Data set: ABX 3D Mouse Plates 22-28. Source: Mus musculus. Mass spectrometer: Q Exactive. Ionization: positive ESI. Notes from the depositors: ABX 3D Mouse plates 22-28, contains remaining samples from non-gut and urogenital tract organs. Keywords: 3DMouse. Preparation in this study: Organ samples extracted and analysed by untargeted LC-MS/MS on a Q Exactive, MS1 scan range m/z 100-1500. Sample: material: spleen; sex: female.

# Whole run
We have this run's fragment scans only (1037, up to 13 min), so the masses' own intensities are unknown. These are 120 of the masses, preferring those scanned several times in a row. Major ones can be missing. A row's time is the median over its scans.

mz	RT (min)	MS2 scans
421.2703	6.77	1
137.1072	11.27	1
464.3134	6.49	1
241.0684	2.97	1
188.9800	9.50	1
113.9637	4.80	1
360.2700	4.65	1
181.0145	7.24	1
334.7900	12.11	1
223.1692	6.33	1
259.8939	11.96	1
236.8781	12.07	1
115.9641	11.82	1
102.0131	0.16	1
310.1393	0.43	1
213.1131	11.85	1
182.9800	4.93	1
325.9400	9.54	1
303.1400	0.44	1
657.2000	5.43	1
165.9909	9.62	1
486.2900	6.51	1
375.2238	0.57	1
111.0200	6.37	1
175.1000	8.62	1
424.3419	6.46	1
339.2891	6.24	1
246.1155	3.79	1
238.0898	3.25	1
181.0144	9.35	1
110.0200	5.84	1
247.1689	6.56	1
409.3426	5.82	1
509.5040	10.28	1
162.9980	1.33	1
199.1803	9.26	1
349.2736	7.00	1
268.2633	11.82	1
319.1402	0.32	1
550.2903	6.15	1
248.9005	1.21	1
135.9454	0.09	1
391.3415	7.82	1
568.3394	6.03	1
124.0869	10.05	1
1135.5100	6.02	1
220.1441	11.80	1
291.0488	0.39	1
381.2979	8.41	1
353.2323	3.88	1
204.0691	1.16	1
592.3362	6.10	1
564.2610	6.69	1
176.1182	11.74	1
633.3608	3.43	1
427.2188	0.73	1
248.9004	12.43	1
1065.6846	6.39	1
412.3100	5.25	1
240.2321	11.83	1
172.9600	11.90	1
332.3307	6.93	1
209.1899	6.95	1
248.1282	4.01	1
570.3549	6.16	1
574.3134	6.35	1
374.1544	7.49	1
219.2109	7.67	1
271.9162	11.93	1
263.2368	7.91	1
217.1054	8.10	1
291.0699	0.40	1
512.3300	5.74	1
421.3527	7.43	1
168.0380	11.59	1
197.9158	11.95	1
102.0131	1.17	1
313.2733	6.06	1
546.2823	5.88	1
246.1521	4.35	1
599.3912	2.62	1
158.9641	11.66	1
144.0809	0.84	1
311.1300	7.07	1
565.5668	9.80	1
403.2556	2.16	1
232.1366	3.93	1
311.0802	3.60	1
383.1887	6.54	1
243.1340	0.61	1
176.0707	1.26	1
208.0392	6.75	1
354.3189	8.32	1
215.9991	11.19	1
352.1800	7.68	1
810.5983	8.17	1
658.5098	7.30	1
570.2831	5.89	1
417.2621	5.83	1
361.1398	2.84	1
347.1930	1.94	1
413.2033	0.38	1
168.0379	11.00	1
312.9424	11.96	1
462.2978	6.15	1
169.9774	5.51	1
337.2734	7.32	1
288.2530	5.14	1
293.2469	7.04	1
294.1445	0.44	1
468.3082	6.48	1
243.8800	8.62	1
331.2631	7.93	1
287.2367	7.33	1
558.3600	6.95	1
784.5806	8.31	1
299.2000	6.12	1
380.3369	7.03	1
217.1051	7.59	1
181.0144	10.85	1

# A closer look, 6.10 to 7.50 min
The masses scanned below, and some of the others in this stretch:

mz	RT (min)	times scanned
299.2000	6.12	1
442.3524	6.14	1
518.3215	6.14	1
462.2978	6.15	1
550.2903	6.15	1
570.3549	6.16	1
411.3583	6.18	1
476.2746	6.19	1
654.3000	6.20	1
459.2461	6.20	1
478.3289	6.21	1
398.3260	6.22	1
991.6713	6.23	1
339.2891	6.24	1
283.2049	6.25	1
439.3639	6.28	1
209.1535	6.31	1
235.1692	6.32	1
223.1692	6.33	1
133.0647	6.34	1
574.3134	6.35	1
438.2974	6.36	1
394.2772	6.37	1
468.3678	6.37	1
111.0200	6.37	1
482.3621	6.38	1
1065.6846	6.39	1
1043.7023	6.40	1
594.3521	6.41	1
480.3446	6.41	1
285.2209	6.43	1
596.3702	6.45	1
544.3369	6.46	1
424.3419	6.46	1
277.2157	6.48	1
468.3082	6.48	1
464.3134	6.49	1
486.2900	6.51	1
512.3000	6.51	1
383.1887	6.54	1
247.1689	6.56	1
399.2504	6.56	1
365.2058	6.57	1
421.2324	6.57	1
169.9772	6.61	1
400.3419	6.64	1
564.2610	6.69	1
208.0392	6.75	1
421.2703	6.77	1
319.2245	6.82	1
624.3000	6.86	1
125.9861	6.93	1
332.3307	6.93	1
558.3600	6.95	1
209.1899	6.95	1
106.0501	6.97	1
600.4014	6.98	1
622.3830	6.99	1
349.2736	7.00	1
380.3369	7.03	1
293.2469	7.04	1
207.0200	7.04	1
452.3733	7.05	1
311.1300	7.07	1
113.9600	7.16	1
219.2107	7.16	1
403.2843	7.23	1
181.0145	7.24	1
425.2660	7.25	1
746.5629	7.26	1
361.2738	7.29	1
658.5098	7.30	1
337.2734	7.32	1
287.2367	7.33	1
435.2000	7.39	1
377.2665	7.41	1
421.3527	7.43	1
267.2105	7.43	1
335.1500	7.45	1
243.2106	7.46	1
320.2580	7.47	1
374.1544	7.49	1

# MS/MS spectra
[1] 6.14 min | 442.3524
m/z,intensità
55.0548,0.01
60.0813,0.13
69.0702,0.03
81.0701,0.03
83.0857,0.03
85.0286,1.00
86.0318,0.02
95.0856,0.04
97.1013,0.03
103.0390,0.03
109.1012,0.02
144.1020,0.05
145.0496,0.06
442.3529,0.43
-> Level 3: CAR 18:1;O | C25H47NO5 | [M+H]+.
Peaks: 442.3529 precursor; 145.0496 C6H9O4+; 144.1020 C7H14NO2+; 85.0286 C4H5O2+; 60.0813 C3H10N+

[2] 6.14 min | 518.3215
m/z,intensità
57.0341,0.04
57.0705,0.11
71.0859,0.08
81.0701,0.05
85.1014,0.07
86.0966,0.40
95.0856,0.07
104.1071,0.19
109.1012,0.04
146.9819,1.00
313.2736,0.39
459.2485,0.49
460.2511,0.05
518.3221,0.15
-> [M+Na]+ of LPC 16:0, C24H50NO7P; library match, given at the level the spectrum supports.
Peaks: 518.3221 precursor; 459.2485 C21H41NaO7P+; 313.2736 C19H37O3+; 146.9819 C2H5NaO4P+; 109.1012 C8H13+; 104.1071 C5H14NO+; 95.0856 C7H11+; 86.0966 C5H12N+; 85.1014 C6H13+; 81.0701 C6H9+; 71.0859 C5H11+; 57.0705 C4H9+; 57.0341 C3H5O+

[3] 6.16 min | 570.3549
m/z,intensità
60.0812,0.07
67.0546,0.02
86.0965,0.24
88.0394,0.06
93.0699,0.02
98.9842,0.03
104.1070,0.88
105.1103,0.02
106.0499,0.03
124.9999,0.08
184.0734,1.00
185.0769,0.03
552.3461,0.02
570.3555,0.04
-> LPC 22:5, C30H52NO7P, [M+H]+; lysophosphatidylcholine by its class-specific fragments. The chain is known only by its carbons and double bonds.
Peaks: 570.3555 precursor; 184.0734 C5H15NO4P+; 124.9999 C2H6O4P+; 104.1070 C5H14NO+; 88.0394 C3H6NO2+; 86.0965 C5H12N+; 60.0812 C3H10N+

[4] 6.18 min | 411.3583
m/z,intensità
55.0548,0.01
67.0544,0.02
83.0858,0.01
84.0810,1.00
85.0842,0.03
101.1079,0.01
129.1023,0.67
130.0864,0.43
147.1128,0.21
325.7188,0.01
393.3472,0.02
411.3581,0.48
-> C24H47N2O3+; most likely C24H46N2O3 as [M+H]+. No structure assigned. Class: Carboxylic acids and derivatives.
Peaks: 411.3581 precursor; 147.1128 C6H15N2O2+; 130.0864 C6H12NO2+; 129.1023 C6H13N2O+; 84.0810 C5H10N+

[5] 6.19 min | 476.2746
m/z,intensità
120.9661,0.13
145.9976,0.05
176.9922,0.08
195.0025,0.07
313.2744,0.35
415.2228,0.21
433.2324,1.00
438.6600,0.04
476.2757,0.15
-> LPE 16:0, C21H44NO7P, [M+Na]+ (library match).
Peaks: 476.2757 precursor; 433.2324 C19H39NaO7P+; 415.2228 C19H37NaO6P+; 313.2744 C19H37O3+; 195.0025 C3H9NaO6P+; 176.9922 C3H7NaO5P+; 145.9976 C2H6NNaO3P+

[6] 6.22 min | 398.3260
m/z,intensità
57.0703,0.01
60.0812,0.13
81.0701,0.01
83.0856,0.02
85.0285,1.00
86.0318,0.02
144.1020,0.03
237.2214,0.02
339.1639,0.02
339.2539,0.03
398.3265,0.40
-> [M+H]+ of CAR 16:1, C23H43NO4 (rule-based lipid annotation). Double-bond position and branching are not determined.
Peaks: 398.3265 precursor; 85.0285 C4H5O2+; 60.0812 C3H10N+

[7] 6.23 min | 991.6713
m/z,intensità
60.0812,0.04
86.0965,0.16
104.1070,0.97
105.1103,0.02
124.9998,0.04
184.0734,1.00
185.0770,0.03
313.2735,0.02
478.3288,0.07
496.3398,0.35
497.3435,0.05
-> The ion is C48H101N2O14P2+. Class: Glycerophospholipids.
Peaks: 496.3398 C24H51NO7P+; 478.3288 C24H49NO6P+; 184.0734 C5H15NO4P+; 104.1070 C5H14NO+; 86.0965 C5H12N+; 60.0812 C3H10N+

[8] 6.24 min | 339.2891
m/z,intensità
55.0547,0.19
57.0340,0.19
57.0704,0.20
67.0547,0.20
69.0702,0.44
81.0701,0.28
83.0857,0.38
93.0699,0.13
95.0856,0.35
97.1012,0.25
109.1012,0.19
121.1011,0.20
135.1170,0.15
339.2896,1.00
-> The ion is C21H39O3+.
Peaks: 339.2896 precursor; 135.1170 C10H15+; 121.1011 C9H13+; 109.1012 C8H13+; 97.1012 C7H13+; 95.0856 C7H11+; 93.0699 C7H9+; 83.0857 C6H11+; 81.0701 C6H9+; 69.0702 C5H9+; 67.0547 C5H7+; 57.0704 C4H9+; 57.0340 C3H5O+; 55.0547 C4H7+

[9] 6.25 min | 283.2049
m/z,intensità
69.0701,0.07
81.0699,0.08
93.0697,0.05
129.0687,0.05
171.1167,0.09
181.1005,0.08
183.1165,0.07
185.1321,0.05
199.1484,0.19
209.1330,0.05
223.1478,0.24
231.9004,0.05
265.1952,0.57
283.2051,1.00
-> The ion is C20H27O+.
Peaks: 283.2051 precursor; 265.1952 C20H25+; 223.1478 C17H19+; 209.1330 C16H17+; 199.1484 C15H19+; 185.1321 C14H17+; 183.1165 C14H15+; 181.1005 C14H13+; 171.1167 C13H15+; 93.0697 C7H9+; 81.0699 C6H9+; 69.0701 C5H9+

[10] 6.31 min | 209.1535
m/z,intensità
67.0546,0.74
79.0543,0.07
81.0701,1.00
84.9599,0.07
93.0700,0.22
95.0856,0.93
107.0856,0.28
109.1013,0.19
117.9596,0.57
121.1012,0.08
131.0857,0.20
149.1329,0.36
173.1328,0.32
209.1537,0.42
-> The ion is C13H21O2+.
Peaks: 209.1537 precursor; 173.1328 C13H17+; 149.1329 C11H17+; 131.0857 C10H11+; 121.1012 C9H13+; 109.1013 C8H13+; 107.0856 C8H11+; 95.0856 C7H11+; 93.0700 C7H9+; 81.0701 C6H9+; 79.0543 C6H7+; 67.0546 C5H7+

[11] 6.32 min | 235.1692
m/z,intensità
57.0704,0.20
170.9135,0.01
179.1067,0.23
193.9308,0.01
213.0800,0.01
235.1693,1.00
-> C15H23O2+; most likely C15H22O2 as [M+H]+. No structure assigned.
Peaks: 235.1693 precursor; 179.1067 C11H15O2+; 57.0704 C4H9+
Ranked candidates for C15H22O2 [M+H]+: 3,5-Ditert-butyl-4-hydroxybenzaldehyde, CC(C)(C)c1cc(C=O)cc(C(C)(C)C)c1O, p=0.44; 3,5-Di-tert-butylsalicylaldehyde, CC(C)(C)c1cc(C=O)c(O)c(C(C)(C)C)c1, p=0.08; 6-tert-butyl-2,2-dimethyl-3,4-dihydrochromen-7-ol, CC1(C)CCc2cc(C(C)(C)C)c(O)cc2O1, p=0.04; something else, p=0.44

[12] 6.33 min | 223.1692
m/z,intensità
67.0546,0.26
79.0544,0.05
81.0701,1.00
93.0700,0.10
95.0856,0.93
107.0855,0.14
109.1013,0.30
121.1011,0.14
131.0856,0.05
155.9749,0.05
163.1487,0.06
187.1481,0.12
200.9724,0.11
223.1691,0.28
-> The ion is C14H23O2+.
Peaks: 223.1691 precursor; 187.1481 C14H19+; 163.1487 C12H19+; 121.1011 C9H13+; 109.1013 C8H13+; 107.0855 C8H11+; 95.0856 C7H11+; 93.0700 C7H9+; 81.0701 C6H9+; 79.0544 C6H7+; 67.0546 C5H7+

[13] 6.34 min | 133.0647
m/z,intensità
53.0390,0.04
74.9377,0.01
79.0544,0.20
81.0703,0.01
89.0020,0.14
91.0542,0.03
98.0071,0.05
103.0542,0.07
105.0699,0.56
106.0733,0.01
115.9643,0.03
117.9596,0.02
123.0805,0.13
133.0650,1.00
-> The ion is C9H9O+.
Peaks: 133.0650 precursor; 105.0699 C8H9+; 103.0542 C8H7+; 91.0542 C7H7+; 79.0544 C6H7+; 53.0390 C4H5+

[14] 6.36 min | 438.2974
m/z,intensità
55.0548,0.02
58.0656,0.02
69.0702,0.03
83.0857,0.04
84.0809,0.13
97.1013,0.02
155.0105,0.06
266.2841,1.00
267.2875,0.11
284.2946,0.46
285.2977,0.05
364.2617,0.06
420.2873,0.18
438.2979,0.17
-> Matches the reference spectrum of LPE O-16:1: C21H44NO6P, ion [M+H]+. The chain is known only by its carbons and double bonds.
Peaks: 438.2979 precursor; 420.2873 C21H43NO5P+; 364.2617 C18H39NO4P+; 284.2946 C18H38NO+; 266.2841 C18H36N+; 155.0105 C3H8O5P+; 97.1013 C7H13+; 84.0809 C5H10N+; 83.0857 C6H11+

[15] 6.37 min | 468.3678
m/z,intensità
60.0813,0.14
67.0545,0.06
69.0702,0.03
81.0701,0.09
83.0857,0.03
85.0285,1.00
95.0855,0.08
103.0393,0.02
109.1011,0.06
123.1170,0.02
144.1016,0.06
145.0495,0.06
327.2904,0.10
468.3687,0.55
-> acylcarnitine; CAR 20:2;O; C27H49NO5; [M+H]+.
Peaks: 468.3687 precursor; 327.2904 C20H39O3+; 145.0495 C6H9O4+; 144.1016 C7H14NO2+; 109.1011 C8H13+; 95.0855 C7H11+; 85.0285 C4H5O2+; 81.0701 C6H9+; 67.0545 C5H7+; 60.0813 C3H10N+

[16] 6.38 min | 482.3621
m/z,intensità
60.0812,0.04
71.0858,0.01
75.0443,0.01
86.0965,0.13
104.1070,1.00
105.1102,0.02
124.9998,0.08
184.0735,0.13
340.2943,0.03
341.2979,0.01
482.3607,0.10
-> LPC O-16:0, C24H52NO6P, [M+H]+ (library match).
Peaks: 482.3607 precursor; 184.0735 C5H15NO4P+; 124.9998 C2H6O4P+; 104.1070 C5H14NO+; 86.0965 C5H12N+; 75.0443 C3H7O2+; 60.0812 C3H10N+

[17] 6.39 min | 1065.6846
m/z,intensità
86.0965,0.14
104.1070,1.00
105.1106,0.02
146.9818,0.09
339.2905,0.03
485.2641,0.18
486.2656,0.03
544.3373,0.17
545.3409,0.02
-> The ion is C52H104N2NaO14P2+. Class: Glycerophospholipids.
Peaks: 146.9818 C2H5NaO4P+; 104.1070 C5H14NO+; 86.0965 C5H12N+

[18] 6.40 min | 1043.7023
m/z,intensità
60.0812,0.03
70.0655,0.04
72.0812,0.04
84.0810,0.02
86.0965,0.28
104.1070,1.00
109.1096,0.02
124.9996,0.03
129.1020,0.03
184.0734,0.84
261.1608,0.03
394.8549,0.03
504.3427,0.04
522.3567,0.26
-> The ion is C52H105N2O14P2+.
Peaks: 184.0734 C5H15NO4P+; 104.1070 C5H14NO+; 86.0965 C5H12N+; 70.0655 C4H8N+

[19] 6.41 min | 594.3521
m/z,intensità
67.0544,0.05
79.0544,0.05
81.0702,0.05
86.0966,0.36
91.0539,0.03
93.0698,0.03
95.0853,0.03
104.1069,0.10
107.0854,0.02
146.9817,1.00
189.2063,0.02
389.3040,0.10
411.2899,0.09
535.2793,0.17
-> Lipid LPC 22:4 (C30H54NO7P, [M+Na]+); chains and positions are not fixed.
Peaks: 535.2793 C27H45NaO7P+; 411.2899 C27H39O3+; 146.9817 C2H5NaO4P+; 104.1069 C5H14NO+; 86.0966 C5H12N+; 81.0702 C6H9+; 79.0544 C6H7+; 67.0544 C5H7+

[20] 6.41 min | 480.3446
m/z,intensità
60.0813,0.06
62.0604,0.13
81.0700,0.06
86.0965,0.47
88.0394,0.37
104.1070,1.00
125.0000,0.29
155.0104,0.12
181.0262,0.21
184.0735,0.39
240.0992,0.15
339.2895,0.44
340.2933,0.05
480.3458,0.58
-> C24H51NO6P+; most likely C24H50NO6P as [M+H]+. No structure assigned.
Peaks: 480.3458 precursor; 339.2895 C21H39O3+; 240.0992 C8H19NO5P+; 184.0735 C5H15NO4P+; 181.0262 C5H10O5P+; 155.0104 C3H8O5P+; 125.0000 C2H6O4P+; 104.1070 C5H14NO+; 88.0394 C3H6NO2+; 86.0965 C5H12N+; 81.0700 C6H9+; 62.0604 C2H8NO+; 60.0813 C3H10N+

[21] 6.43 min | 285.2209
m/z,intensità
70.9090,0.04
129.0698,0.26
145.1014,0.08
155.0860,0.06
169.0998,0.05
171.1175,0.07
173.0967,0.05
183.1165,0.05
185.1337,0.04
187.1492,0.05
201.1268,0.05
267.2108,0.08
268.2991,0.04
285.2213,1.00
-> The ion is C20H29O+.
Peaks: 285.2213 precursor; 267.2108 C20H27+; 201.1268 C14H17O+; 187.1492 C14H19+; 183.1165 C14H15+; 173.0967 C12H13O+; 171.1175 C13H15+; 155.0860 C12H11+; 145.1014 C11H13+; 129.0698 C10H9+
Ranked candidates for C20H28O [M+H]+: C=C1C=C2C=CC3C4CCCC4(C)CCC3C2(C)CC1O, p=0.10; C=C1C=C2C=CC3C(CCC4(C)C(O)CCC34)C2(C)CC1, p=0.07; Cc1ccc2c(c1)CCC1C2C(O)CC2(C)C(C)CCC12, p=0.03; something else, p=0.80

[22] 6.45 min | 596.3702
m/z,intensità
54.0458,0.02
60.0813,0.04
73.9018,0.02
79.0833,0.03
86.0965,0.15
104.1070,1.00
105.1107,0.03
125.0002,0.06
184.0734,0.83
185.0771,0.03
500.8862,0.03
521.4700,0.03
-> LPC 24:6, C32H54NO7P, [M+H]+; lysophosphatidylcholine by its class-specific fragments. Double-bond position and branching are not determined.
Peaks: 184.0734 C5H15NO4P+; 125.0002 C2H6O4P+; 104.1070 C5H14NO+; 86.0965 C5H12N+

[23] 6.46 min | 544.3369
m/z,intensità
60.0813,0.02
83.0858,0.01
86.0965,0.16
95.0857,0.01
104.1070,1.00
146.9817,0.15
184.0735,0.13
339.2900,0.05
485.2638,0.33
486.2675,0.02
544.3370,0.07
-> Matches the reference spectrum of LPC 18:1: C26H52NO7P, ion [M+Na]+. Double-bond position and branching are not determined.
Peaks: 544.3370 precursor; 485.2638 C23H43NaO7P+; 339.2900 C21H39O3+; 146.9817 C2H5NaO4P+; 104.1070 C5H14NO+; 95.0857 C7H11+; 86.0965 C5H12N+; 83.0858 C6H11+

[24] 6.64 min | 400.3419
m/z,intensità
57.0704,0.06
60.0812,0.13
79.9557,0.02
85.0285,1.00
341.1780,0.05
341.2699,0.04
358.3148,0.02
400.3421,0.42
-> Level 3: CAR 16:0 | C23H45NO4 | [M+H]+.
Peaks: 400.3421 precursor; 341.2699 C20H37O4+; 85.0285 C4H5O2+; 60.0812 C3H10N+; 57.0704 C4H9+

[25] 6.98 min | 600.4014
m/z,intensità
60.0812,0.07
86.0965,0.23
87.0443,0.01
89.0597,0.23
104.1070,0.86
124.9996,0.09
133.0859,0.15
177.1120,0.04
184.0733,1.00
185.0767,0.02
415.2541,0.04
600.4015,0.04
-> [M+H]+ of LPC 24:4, C32H58NO7P (rule-based lipid annotation).
Peaks: 600.4015 precursor; 184.0733 C5H15NO4P+; 124.9996 C2H6O4P+; 104.1070 C5H14NO+; 86.0965 C5H12N+; 60.0812 C3H10N+

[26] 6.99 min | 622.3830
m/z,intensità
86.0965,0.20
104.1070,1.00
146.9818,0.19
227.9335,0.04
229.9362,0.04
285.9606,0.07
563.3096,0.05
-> Elutes with scan 25, and the two masses fit one molecule, C32H58NO7P, as [M+H]+ there and [M+Na]+ here. Tentatively the lipid LPC 24:4 (C32H58NO7P, [M+Na]+).
Peaks: 563.3096 C29H49NaO7P+; 146.9818 C2H5NaO4P+; 104.1070 C5H14NO+; 86.0965 C5H12N+

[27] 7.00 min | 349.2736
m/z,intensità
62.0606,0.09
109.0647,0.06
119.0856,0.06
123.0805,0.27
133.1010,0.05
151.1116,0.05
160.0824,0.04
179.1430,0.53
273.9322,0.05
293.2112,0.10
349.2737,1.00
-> The ion is C22H37O3+.
Peaks: 349.2737 precursor; 293.2112 C18H29O3+; 179.1430 C12H19O+; 151.1116 C10H15O+; 133.1010 C10H13+; 123.0805 C8H11O+; 119.0856 C9H11+; 109.0647 C7H9O+

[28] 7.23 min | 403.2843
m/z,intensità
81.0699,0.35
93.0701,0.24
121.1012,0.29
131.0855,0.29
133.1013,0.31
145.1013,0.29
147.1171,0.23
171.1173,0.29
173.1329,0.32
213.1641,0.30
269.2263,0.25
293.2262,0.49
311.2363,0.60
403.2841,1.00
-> The ion is C25H39O4+.
Peaks: 403.2841 precursor; 311.2363 C22H31O+; 293.2262 C22H29+; 269.2263 C20H29+; 213.1641 C16H21+; 173.1329 C13H17+; 171.1173 C13H15+; 147.1171 C11H15+; 145.1013 C11H13+; 133.1013 C10H13+; 131.0855 C10H11+; 121.1012 C9H13+; 93.0701 C7H9+; 81.0699 C6H9+

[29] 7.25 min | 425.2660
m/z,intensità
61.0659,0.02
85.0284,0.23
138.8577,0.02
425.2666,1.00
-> Likely the lipid MG 22:6 (C25H38O4, [M+Na]+). Another ion of the same compound would help confirm this.
Peaks: 425.2666 precursor; 85.0284 C4H5O2+

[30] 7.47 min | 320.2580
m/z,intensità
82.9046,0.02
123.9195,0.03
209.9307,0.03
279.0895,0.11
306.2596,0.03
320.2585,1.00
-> Best ion formula, uncertain: C20H34NO2+.

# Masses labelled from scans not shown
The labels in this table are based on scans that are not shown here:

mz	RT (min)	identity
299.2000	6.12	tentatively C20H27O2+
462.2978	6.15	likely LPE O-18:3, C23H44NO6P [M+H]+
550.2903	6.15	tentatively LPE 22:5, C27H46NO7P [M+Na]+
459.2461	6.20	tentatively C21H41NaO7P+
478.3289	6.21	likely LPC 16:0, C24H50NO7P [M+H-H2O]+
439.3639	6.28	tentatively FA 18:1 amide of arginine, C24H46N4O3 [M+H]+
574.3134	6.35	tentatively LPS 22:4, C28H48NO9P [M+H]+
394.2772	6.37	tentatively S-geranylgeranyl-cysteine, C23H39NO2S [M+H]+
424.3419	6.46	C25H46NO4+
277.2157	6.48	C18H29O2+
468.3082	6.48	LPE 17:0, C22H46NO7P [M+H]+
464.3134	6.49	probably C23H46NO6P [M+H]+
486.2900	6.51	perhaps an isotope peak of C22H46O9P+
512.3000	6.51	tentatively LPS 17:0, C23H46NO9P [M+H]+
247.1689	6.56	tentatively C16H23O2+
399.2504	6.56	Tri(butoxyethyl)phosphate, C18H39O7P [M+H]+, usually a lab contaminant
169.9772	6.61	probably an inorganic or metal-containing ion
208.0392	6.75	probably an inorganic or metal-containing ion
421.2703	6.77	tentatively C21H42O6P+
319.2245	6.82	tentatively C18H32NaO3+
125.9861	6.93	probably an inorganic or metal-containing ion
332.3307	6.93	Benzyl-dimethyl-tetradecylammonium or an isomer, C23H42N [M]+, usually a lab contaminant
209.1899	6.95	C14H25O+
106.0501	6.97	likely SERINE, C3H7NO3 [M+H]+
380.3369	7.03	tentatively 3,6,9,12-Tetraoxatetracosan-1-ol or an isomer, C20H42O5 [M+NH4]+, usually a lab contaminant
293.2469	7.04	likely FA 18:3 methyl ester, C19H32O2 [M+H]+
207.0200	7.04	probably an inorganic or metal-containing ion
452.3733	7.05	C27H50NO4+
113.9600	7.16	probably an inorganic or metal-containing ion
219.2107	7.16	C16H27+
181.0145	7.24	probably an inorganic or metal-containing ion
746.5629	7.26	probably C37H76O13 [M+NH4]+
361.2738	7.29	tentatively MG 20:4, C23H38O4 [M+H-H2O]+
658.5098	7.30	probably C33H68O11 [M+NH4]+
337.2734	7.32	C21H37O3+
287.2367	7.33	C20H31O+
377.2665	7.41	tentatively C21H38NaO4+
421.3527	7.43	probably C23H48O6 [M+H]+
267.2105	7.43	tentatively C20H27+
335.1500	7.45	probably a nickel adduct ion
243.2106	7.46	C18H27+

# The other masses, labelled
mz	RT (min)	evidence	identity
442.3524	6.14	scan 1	CAR 18:1;O, C25H47NO5 [M+H]+
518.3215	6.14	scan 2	putatively LPC 16:0, C24H50NO7P [M+Na]+
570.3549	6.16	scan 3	LPC 22:5, C30H52NO7P [M+H]+
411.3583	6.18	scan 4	probably C24H46N2O3 [M+H]+
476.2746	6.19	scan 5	putatively LPE 16:0, C21H44NO7P [M+Na]+
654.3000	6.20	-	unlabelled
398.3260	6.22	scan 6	CAR 16:1, C23H43NO4 [M+H]+
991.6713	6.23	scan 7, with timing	probably [2M+H]+ of the molecule that gives 478.3289 (likely LPC 16:0)
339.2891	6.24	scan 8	C21H39O3+
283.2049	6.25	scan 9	C20H27O+
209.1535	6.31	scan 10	C13H21O2+
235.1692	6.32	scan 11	probably C15H22O2 [M+H]+
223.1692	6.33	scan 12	C14H23O2+
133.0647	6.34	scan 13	C9H9O+
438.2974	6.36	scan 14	putatively LPE O-16:1, C21H44NO6P [M+H]+
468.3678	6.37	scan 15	CAR 20:2;O, C27H49NO5 [M+H]+
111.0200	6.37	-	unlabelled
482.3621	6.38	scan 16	putatively LPC O-16:0, C24H52NO6P [M+H]+
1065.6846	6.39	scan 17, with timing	probably [2M+Na]+ of the molecule that gives 544.3369 (putatively LPC 18:1)
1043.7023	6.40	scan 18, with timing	probably [2M+H]+ of the molecule that gives 544.3369 (putatively LPC 18:1)
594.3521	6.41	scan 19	LPC 22:4, C30H54NO7P [M+Na]+
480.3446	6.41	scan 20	probably C24H50NO6P [M+H]+
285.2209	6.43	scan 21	C20H29O+
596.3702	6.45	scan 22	LPC 24:6, C32H54NO7P [M+H]+
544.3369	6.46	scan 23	putatively LPC 18:1, C26H52NO7P [M+Na]+
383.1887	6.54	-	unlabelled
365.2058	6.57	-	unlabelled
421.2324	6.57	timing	probably [M+Na]+ of the molecule that gives 399.2504 (Tri(butoxyethyl)phosphate), usually a lab contaminant
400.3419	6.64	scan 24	CAR 16:0, C23H45NO4 [M+H]+
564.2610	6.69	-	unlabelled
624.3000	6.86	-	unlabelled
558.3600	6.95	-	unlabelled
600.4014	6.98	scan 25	LPC 24:4, C32H58NO7P [M+H]+
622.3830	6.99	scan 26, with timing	probably [M+Na]+ of the molecule that gives 600.4014 (LPC 24:4)
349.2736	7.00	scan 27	C22H37O3+
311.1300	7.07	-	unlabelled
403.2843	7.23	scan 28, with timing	probably [M+H]+ of the molecule that gives 425.2660 (likely MG 22:6)
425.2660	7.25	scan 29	likely MG 22:6, C25H38O4 [M+Na]+
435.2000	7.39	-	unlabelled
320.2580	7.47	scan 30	tentatively C20H34NO2+
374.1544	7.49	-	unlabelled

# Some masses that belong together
- At 6.21 min, 2 masses probably come from one molecule, likely LPC 16:0 (C24H50NO7P): 478.3289 [M+H-H2O]+ and 991.6713 [2M+H]+.
- At 6.46 min, 3 masses probably come from one molecule, putatively LPC 18:1 (C26H52NO7P): 544.3369 [M+Na]+, 1043.7023 [2M+H]+ and 1065.6846 [2M+Na]+.
- At 6.56 min, 2 masses probably come from one molecule, Tri(butoxyethyl)phosphate (C18H39O7P), usually a lab contaminant: 399.2504 [M+H]+ and 421.2324 [M+Na]+.
- At 6.98 min, 2 masses probably come from one molecule, LPC 24:4 (C32H58NO7P): 600.4014 [M+H]+ and 622.3830 [M+Na]+.
- At 7.25 min, 2 masses probably come from one molecule, likely MG 22:6 (C25H38O4): 425.2660 [M+Na]+ and 403.2843 [M+H]+.